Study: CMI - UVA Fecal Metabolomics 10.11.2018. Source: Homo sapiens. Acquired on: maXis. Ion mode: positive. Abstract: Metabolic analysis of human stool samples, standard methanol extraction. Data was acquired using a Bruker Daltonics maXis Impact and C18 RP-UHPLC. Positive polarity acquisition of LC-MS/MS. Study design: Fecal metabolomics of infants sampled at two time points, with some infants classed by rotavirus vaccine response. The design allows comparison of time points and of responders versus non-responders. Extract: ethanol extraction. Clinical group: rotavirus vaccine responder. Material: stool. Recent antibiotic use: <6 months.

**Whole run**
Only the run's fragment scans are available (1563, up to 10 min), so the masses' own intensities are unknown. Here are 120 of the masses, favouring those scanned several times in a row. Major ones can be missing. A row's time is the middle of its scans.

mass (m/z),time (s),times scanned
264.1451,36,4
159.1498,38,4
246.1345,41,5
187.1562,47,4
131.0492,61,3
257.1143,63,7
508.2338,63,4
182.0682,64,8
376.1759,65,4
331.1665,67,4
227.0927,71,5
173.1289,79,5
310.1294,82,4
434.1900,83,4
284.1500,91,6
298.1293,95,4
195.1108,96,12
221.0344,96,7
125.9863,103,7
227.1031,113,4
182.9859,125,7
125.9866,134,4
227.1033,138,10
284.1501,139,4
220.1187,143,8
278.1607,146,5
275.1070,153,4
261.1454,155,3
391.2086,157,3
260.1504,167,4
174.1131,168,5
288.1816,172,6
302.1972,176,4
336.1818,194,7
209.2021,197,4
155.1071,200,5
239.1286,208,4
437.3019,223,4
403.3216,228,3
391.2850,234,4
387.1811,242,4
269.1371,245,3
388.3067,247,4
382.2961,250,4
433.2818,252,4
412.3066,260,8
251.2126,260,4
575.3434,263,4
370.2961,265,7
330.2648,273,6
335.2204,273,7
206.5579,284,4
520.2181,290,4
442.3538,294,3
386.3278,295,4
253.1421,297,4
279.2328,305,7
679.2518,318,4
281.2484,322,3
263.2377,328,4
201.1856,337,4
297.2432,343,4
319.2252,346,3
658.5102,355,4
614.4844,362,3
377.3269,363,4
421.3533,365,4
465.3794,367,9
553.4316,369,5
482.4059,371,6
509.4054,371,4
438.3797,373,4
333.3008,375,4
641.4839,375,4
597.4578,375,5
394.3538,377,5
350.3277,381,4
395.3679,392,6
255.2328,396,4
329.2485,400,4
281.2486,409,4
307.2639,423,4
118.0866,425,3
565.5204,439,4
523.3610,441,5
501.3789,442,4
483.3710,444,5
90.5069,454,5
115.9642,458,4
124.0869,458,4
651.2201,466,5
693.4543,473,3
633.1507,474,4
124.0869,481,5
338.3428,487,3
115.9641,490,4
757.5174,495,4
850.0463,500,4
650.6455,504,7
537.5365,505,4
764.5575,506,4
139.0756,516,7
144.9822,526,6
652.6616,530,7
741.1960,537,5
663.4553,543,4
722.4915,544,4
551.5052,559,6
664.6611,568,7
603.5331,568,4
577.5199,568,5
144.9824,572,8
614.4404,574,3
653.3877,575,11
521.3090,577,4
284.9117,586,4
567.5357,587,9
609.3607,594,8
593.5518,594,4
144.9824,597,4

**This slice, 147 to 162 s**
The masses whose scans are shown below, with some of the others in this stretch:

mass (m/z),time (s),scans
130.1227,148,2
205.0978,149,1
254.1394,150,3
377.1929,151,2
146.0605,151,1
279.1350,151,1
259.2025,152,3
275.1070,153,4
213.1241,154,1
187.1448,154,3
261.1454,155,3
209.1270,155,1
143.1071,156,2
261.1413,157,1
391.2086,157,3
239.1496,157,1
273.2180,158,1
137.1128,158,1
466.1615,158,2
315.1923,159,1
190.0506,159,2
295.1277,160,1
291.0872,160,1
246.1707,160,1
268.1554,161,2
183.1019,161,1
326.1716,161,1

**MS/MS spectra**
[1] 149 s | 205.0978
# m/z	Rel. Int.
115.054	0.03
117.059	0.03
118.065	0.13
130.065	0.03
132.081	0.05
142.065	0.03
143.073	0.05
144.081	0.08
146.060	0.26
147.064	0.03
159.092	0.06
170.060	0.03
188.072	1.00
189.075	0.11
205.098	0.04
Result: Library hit: Tryptophan; C11H12N2O2; [M+H]+; NC(Cc1c[nH]c2ccccc12)C(=O)O. The isomer O=C(O)CNCc1c[nH]c2ccccc12 fits about as well. Class: Organoheterocyclic compounds / Indoles and derivatives.
Peak formulas, by exact mass:
- m/z 205.098 C11H13N2O2+ precursor
- m/z 188.072 C11H10NO2+ (NH3 lost)
- m/z 170.060 C11H8NO+ (H2O + NH3 lost)
- m/z 159.092 C10H11N2+ (CH2O2 lost)
- m/z 146.060 C9H8NO+ (C2H5NO lost)
- m/z 144.081 C10H10N+ (CH3NO2 lost)
- m/z 142.065 C10H8N+ (CH5NO2 lost)
- m/z 132.081 C9H10N+ (C2H3NO2 lost)
- m/z 130.065 C9H8N+ (C2H5NO2 lost)
- m/z 118.065 C8H8N+ (C3H5NO2 lost)
- m/z 115.054 C9H7+ (C2H6N2O2 lost)

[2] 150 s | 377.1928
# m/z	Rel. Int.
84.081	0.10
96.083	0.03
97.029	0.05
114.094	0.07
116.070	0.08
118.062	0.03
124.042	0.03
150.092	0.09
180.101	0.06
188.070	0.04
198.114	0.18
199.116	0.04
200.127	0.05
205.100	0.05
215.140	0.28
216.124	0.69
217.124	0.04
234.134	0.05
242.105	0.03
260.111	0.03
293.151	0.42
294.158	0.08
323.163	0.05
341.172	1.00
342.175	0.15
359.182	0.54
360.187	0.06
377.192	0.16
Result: C16H29N2O8+; most likely C16H28N2O8 as [M+H]+. No structure assigned. (p = 0.96). Class: Carboxylic acids and derivatives.
Peak formulas, by exact mass:
- m/z 377.192 C16H29N2O8+ precursor
- m/z 359.182 C16H27N2O7+ (H2O lost)
- m/z 341.172 C16H25N2O6+ (2 H2O lost)
- m/z 293.151 C15H21N2O4+
- m/z 234.134 C10H20NO5+
- m/z 216.124 C10H18NO4+
- m/z 215.140 C10H19N2O3+
- m/z 198.114 C13H14N2+•
- m/z 150.092 C9H12NO+
- m/z 116.070 C5H10NO2+
- m/z 97.029 C5H5O2+
- m/z 84.081 C5H10N+
Chance of each structure for C16H28N2O8 [M+H]+:
- CC(C)C(NCC(=O)C(O)C(O)C(O)CO)C(=O)N1CCCC1C(=O)O (in silico) 0.14
- something else 0.86

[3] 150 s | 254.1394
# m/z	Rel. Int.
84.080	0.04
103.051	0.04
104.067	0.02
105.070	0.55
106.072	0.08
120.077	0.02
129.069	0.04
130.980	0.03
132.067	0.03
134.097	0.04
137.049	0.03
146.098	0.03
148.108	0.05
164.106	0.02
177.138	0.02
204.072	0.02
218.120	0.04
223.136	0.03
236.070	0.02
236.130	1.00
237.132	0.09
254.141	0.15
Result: Composition C13H20NO4+; not identified further. A better scan would help confirm this.

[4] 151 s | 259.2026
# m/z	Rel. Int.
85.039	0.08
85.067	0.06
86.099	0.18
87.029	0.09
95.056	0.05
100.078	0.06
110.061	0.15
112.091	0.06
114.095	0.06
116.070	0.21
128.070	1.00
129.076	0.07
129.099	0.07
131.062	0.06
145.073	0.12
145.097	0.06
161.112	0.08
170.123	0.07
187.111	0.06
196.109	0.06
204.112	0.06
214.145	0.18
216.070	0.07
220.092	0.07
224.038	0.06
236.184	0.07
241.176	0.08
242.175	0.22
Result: C13H27N2O3+; most likely C13H26N2O3 as [M+H]+. No structure assigned. (p = 0.78).
Peak formulas, by exact mass:
- m/z 242.175 C13H24NO3+ (NH3 lost)
- m/z 214.145 C11H20NO3+ (C2H7N lost)
- m/z 145.097 C6H13N2O2+
- m/z 128.070 C6H10NO2+
- m/z 110.061 C6H8NO+
- m/z 85.039 C3H5N2O+

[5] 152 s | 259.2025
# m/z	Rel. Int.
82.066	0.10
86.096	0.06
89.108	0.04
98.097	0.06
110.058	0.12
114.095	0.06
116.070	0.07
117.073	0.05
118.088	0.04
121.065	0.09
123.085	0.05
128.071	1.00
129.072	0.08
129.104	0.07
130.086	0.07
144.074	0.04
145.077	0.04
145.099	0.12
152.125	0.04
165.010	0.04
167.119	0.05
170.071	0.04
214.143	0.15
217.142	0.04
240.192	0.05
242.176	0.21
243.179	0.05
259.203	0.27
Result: C13H27N2O3+; most likely C13H26N2O3 as [M+H]+. No structure assigned. (p = 0.81).
Peak formulas, by exact mass:
- m/z 259.203 C13H27N2O3+ precursor
- m/z 242.176 C13H24NO3+ (NH3 lost)
- m/z 130.086 C6H12NO2+
- m/z 128.071 C6H10NO2+
- m/z 121.065 C8H9O+
- m/z 116.070 C5H10NO2+
- m/z 98.097 C6H12N+
- m/z 89.108 C4H13N2+
- m/z 86.096 C5H12N+
- m/z 82.066 C5H8N+

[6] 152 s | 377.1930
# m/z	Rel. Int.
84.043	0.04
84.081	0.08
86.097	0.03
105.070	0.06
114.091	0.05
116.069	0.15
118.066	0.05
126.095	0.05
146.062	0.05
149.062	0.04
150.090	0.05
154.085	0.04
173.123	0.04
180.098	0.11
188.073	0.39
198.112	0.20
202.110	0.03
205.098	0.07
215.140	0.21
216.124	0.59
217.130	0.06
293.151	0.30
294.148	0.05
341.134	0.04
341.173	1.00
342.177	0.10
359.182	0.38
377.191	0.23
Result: C16H29N2O8+; most likely C16H28N2O8 as [M+H]+. No structure assigned.

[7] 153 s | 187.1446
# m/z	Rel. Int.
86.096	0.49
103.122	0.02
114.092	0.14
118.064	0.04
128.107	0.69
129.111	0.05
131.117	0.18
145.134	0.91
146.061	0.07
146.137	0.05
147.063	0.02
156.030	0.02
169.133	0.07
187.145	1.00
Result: Neutral formula C9H18N2O2 ([M+H]+); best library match N-(5-acetamidopentyl)acetamide, SMILES CC(=O)NCCCCCNC(C)=O. (Carboxylic acids and derivatives).
Peak formulas, by exact mass:
- m/z 187.145 C9H19N2O2+ precursor
- m/z 169.133 C9H17N2O+ (H2O lost)
- m/z 145.134 C7H17N2O+ (C2H2O lost)
- m/z 131.117 C6H15N2O+ (C3H4O lost)
- m/z 128.107 C7H14NO+ from *CCCCCNC(C)=O
- m/z 114.092 C6H12NO+ from *CCCCNC(C)=O
- m/z 86.096 C5H12N+

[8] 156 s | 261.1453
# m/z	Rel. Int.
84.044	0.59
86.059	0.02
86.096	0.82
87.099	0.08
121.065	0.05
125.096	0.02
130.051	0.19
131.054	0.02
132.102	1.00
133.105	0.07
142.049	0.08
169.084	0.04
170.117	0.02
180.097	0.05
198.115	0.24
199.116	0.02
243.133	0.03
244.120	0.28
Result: Level 2: gamma-Glutamylleucine | C11H20N2O5 | [M+H]+ | CC(C)CC(NC(=O)CCC(N)C(=O)O)C(=O)O No standard was run, so an isomer is possible. Belongs to Organic acids and derivatives / Carboxylic acids and derivatives.
Peak formulas, by exact mass:
- m/z 170.117 C9H16NO2+ (C2H5NO3 lost)
- m/z 142.049 C6H8NO3+
- m/z 132.102 C6H14NO2+
- m/z 130.051 C5H8NO3+
- m/z 86.096 C5H12N+
- m/z 86.059 C4H8NO+
- m/z 84.044 C4H6NO+

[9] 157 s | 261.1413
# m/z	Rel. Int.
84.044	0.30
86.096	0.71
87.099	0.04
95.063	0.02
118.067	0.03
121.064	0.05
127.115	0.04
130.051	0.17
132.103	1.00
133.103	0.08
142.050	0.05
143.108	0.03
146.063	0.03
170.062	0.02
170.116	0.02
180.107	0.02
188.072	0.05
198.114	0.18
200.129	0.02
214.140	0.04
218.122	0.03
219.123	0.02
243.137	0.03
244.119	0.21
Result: By mass alone: 86.096 C5H12N+. Commonly read as 86.096 (leucine or isoleucine immonium), though other structures fit.

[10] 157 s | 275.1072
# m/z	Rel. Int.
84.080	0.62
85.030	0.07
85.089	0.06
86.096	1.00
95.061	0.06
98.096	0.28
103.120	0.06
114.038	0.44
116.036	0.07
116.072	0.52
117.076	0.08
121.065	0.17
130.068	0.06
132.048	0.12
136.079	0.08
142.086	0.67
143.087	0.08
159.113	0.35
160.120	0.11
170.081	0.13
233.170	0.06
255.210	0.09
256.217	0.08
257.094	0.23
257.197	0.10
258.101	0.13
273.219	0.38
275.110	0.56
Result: By mass alone: 170.081 C8H12NO3+, 159.113 C7H15N2O2+, 142.086 C7H12NO2+, 121.065 C8H9O+, 98.096 C6H12N+, 95.061 C5H7N2+, 86.096 C5H12N+. Commonly read as 86.096 (leucine or isoleucine immonium), though other structures fit.

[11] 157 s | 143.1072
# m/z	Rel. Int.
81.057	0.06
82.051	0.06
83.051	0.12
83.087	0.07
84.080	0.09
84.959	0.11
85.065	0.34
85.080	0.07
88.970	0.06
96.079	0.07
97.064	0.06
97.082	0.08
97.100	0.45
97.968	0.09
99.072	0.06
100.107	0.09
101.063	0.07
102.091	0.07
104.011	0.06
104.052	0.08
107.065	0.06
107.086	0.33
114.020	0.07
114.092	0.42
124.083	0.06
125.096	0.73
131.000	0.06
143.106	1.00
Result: Precursor loses H2O to 125.096, 2 H2O to 107.086. By mass alone: 114.092 C6H12NO+, 85.065 C5H9O+.

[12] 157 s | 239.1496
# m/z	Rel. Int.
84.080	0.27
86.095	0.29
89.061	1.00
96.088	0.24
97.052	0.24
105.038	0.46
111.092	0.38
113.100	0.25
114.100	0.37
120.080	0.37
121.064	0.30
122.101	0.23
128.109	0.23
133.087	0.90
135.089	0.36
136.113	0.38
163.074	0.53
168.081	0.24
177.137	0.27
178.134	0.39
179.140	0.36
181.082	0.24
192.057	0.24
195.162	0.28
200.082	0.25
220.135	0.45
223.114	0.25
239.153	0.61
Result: By mass alone: 136.113 C9H14N+, 111.092 C6H11N2+, 84.080 C5H10N+. Commonly read as 84.080 (lysine or pipecolate immonium), though other structures fit.

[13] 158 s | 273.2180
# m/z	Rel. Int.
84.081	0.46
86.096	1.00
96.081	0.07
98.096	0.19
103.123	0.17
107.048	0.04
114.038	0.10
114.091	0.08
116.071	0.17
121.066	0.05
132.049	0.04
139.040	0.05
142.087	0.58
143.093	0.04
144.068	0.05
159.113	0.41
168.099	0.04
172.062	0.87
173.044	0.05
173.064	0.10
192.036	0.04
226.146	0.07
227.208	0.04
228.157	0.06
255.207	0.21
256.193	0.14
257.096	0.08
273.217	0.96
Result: C14H29N2O3+; most likely C14H28N2O3 as [M+H]+. No structure assigned. (p = 0.70).
Peak formulas, by exact mass:
- m/z 273.217 C14H29N2O3+ precursor
- m/z 255.207 C14H27N2O2+ (H2O lost)
- m/z 159.113 C7H15N2O2+
- m/z 142.087 C7H12NO2+
- m/z 121.066 C8H9O+
- m/z 116.071 C5H10NO2+
- m/z 114.091 C6H12NO+
- m/z 103.123 C5H15N2+
- m/z 98.096 C6H12N+
- m/z 96.081 C6H10N+
- m/z 86.096 C5H12N+
- m/z 84.081 C5H10N+

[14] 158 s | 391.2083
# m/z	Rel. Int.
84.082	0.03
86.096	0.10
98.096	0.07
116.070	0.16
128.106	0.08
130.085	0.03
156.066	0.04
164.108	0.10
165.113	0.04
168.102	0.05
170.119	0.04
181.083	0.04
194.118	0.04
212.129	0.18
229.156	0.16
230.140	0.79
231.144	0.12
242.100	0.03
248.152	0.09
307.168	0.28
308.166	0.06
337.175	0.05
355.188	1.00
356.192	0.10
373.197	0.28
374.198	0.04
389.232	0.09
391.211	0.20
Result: C17H31N2O8+; most likely C17H30N2O8 as [M+H]+. No structure assigned. (p = 0.94). Class: Carboxylic acids and derivatives.
Peak formulas, by exact mass:
- m/z 391.211 C17H31N2O8+ precursor
- m/z 373.197 C17H29N2O7+ (H2O lost)
- m/z 355.188 C17H27N2O6+ (2 H2O lost)
- m/z 337.175 C17H25N2O5+ (3 H2O lost)
- m/z 230.140 C11H20NO4+
- m/z 229.156 C11H21N2O3+
- m/z 212.129 C11H18NO3+
- m/z 168.102 C9H14NO2+
- m/z 128.106 C7H14NO+
- m/z 116.070 C5H10NO2+
- m/z 98.096 C6H12N+
- m/z 86.096 C5H12N+
Chance of each structure for C17H30N2O8 [M+H]+:
- CC(C)CC(NCC(=O)C(O)C(O)C(O)CO)C(=O)N1CCCC1C(=O)O (in silico) 0.15
- something else 0.85

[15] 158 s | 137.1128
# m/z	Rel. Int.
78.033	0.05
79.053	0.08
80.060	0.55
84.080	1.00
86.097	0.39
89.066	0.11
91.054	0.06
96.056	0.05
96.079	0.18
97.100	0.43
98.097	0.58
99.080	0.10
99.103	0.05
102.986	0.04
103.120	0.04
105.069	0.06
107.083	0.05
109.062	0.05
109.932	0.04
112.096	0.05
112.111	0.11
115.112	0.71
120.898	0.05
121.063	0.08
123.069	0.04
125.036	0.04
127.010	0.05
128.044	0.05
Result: No confident match or formula.

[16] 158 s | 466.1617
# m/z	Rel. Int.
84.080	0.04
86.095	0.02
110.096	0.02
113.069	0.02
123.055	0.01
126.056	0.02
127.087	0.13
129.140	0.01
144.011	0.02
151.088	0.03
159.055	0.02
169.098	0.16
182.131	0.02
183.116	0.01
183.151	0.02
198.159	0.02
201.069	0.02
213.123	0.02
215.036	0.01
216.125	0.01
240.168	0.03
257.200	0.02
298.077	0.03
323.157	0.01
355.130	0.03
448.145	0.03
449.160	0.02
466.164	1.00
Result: By mass alone: 169.098 C8H13N2O2+, 127.087 C6H11N2O+, 110.096 C7H12N+.

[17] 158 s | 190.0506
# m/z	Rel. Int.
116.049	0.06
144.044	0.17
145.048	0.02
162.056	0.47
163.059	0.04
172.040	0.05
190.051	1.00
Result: Likely Kynurenic acid, O=C(O)c1cc(=O)c2ccccc2[nH]1 (C10H7NO3, [M+H]+). (p = 0.79). Class: Quinolines and derivatives.
Peak formulas, by exact mass:
- m/z 190.051 C10H8NO3+ precursor
- m/z 172.040 C10H6NO2+ (H2O lost)
- m/z 162.056 C9H8NO2+ (CO lost)
- m/z 144.044 C9H6NO+ (CH2O2 lost)
- m/z 116.049 C8H6N+ (C2H2O3 lost)
Chance of each structure for C10H7NO3 [M+H]+:
- Kynurenic acid, O=C(O)c1cc(=O)c2ccccc2[nH]1 0.79
- 8-hydroxy-2-quinolinecarboxylic acid, O=C(O)c1ccc2cccc(O)c2n1 0.05
- something else 0.16

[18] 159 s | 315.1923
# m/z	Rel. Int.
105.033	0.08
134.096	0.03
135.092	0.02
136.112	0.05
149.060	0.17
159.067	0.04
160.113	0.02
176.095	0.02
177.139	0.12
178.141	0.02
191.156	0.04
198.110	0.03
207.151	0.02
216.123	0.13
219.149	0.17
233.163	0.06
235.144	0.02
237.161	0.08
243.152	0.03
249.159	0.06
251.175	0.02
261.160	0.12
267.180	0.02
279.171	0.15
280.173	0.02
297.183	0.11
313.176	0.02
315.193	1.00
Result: Ion formula probably C15H27N2O5+. The call may need more than this one scan. (p = 0.52).
Peak formulas, by exact mass:
- m/z 315.193 C15H27N2O5+ precursor
- m/z 279.171 C15H23N2O3+ (2 H2O lost)
- m/z 261.160 C15H21N2O2+ (3 H2O lost)
- m/z 251.175 C14H23N2O2+ (CH2O2 + H2O lost)
- m/z 237.161 C13H21N2O2+ (C2H6O3 lost)
- m/z 235.144 C13H19N2O2+
- m/z 219.149 C13H19N2O+
- m/z 216.123 C10H18NO4+ (C5H9NO lost)
- m/z 177.139 C11H17N2+
- m/z 160.113 C11H14N+
- m/z 149.060 C9H9O2+
- m/z 136.112 C9H14N+
- m/z 135.092 C8H11N2+
- m/z 134.096 C9H12N+
- m/z 105.033 C7H5O+

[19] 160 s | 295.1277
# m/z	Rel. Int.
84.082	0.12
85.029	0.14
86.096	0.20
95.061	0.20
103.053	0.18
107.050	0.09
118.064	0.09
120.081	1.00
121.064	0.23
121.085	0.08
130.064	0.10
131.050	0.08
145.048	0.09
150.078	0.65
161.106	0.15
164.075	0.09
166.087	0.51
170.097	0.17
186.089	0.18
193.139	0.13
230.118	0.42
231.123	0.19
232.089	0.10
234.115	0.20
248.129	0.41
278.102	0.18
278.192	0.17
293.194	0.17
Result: Precursor loses NH3 to 278.102. By mass alone: 170.097 C12H12N+, 166.087 C9H12NO2+, 120.081 C8H10N+, 107.050 C7H7O+, 86.096 C5H12N+, 85.029 C4H5O2+. Commonly read as 120.081 (phenylalanine immonium), 86.096 (leucine or isoleucine immonium), though other structures fit.

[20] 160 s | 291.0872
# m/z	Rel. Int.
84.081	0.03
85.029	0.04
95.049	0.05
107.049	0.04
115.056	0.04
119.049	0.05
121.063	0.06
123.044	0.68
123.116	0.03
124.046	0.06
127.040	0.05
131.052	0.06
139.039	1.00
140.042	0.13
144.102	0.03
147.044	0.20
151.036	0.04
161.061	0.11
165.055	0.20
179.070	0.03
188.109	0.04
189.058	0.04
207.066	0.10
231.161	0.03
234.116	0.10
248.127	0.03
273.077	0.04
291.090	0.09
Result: Level 3: C15H14O6 | [M+H]+ | epicatechin or isomer | Oc1cc(O)c2c(c1)OC(c1ccc(O)c(O)c1)C(O)C2 Ambiguous: 3`,4,4`,5,7-Pentahydroxyflavan (Oc1cc(O)c2c(c1)OC(c1ccc(O)c(O)c1)CC2O) fits too. Class: Phenylpropanoids and polyketides / Flavonoids.
Peak formulas, by exact mass:
- m/z 207.066 C11H11O4+ (C4H4O2 lost)
- m/z 179.070 C10H11O3+
- m/z 165.055 C9H9O3+
- m/z 147.044 C9H7O2+
- m/z 139.039 C7H7O3+
- m/z 127.040 C6H7O3+
- m/z 123.044 C7H7O2+
- m/z 119.049 C8H7O+
- m/z 95.049 C6H7O+

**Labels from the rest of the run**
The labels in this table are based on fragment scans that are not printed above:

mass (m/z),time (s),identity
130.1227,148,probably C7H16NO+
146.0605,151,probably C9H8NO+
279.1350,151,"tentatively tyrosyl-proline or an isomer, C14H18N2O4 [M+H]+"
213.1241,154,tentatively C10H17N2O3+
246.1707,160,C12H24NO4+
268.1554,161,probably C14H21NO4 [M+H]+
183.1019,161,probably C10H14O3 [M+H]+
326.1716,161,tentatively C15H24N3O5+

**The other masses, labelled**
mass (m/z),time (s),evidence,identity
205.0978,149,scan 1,"putatively Tryptophan or an isomer, C11H12N2O2 [M+H]+"
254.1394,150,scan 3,probably C13H20NO4+
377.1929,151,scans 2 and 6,probably C16H28N2O8 [M+H]+
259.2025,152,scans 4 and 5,probably C13H26N2O3 [M+H]+
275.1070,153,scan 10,not assigned
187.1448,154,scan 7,"putatively N-(5-acetamidopentyl)acetamide, C9H18N2O2 [M+H]+"
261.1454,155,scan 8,"putatively gamma-Glutamylleucine or an isomer, C11H20N2O5 [M+H]+"
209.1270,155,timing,probably [M+Na]+ of the molecule that gives 187.1448 (putatively N-(5-acetamidopentyl)acetamide)
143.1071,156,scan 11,not assigned
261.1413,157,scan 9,not assigned
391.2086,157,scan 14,probably C17H30N2O8 [M+H]+
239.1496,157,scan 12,not assigned
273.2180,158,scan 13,probably C14H28N2O3 [M+H]+
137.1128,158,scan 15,not assigned
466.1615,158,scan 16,not assigned
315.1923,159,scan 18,tentatively C15H27N2O5+
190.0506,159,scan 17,"likely Kynurenic acid, C10H7NO3 [M+H]+"
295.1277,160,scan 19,not assigned
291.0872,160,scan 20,"tentatively epicatechin or an isomer, C15H14O6 [M+H]+"

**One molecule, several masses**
- At 154 s, 2 masses probably come from one molecule, putatively N-(5-acetamidopentyl)acetamide (C9H18N2O2): 187.1448 [M+H]+ and 209.1270 [M+Na]+.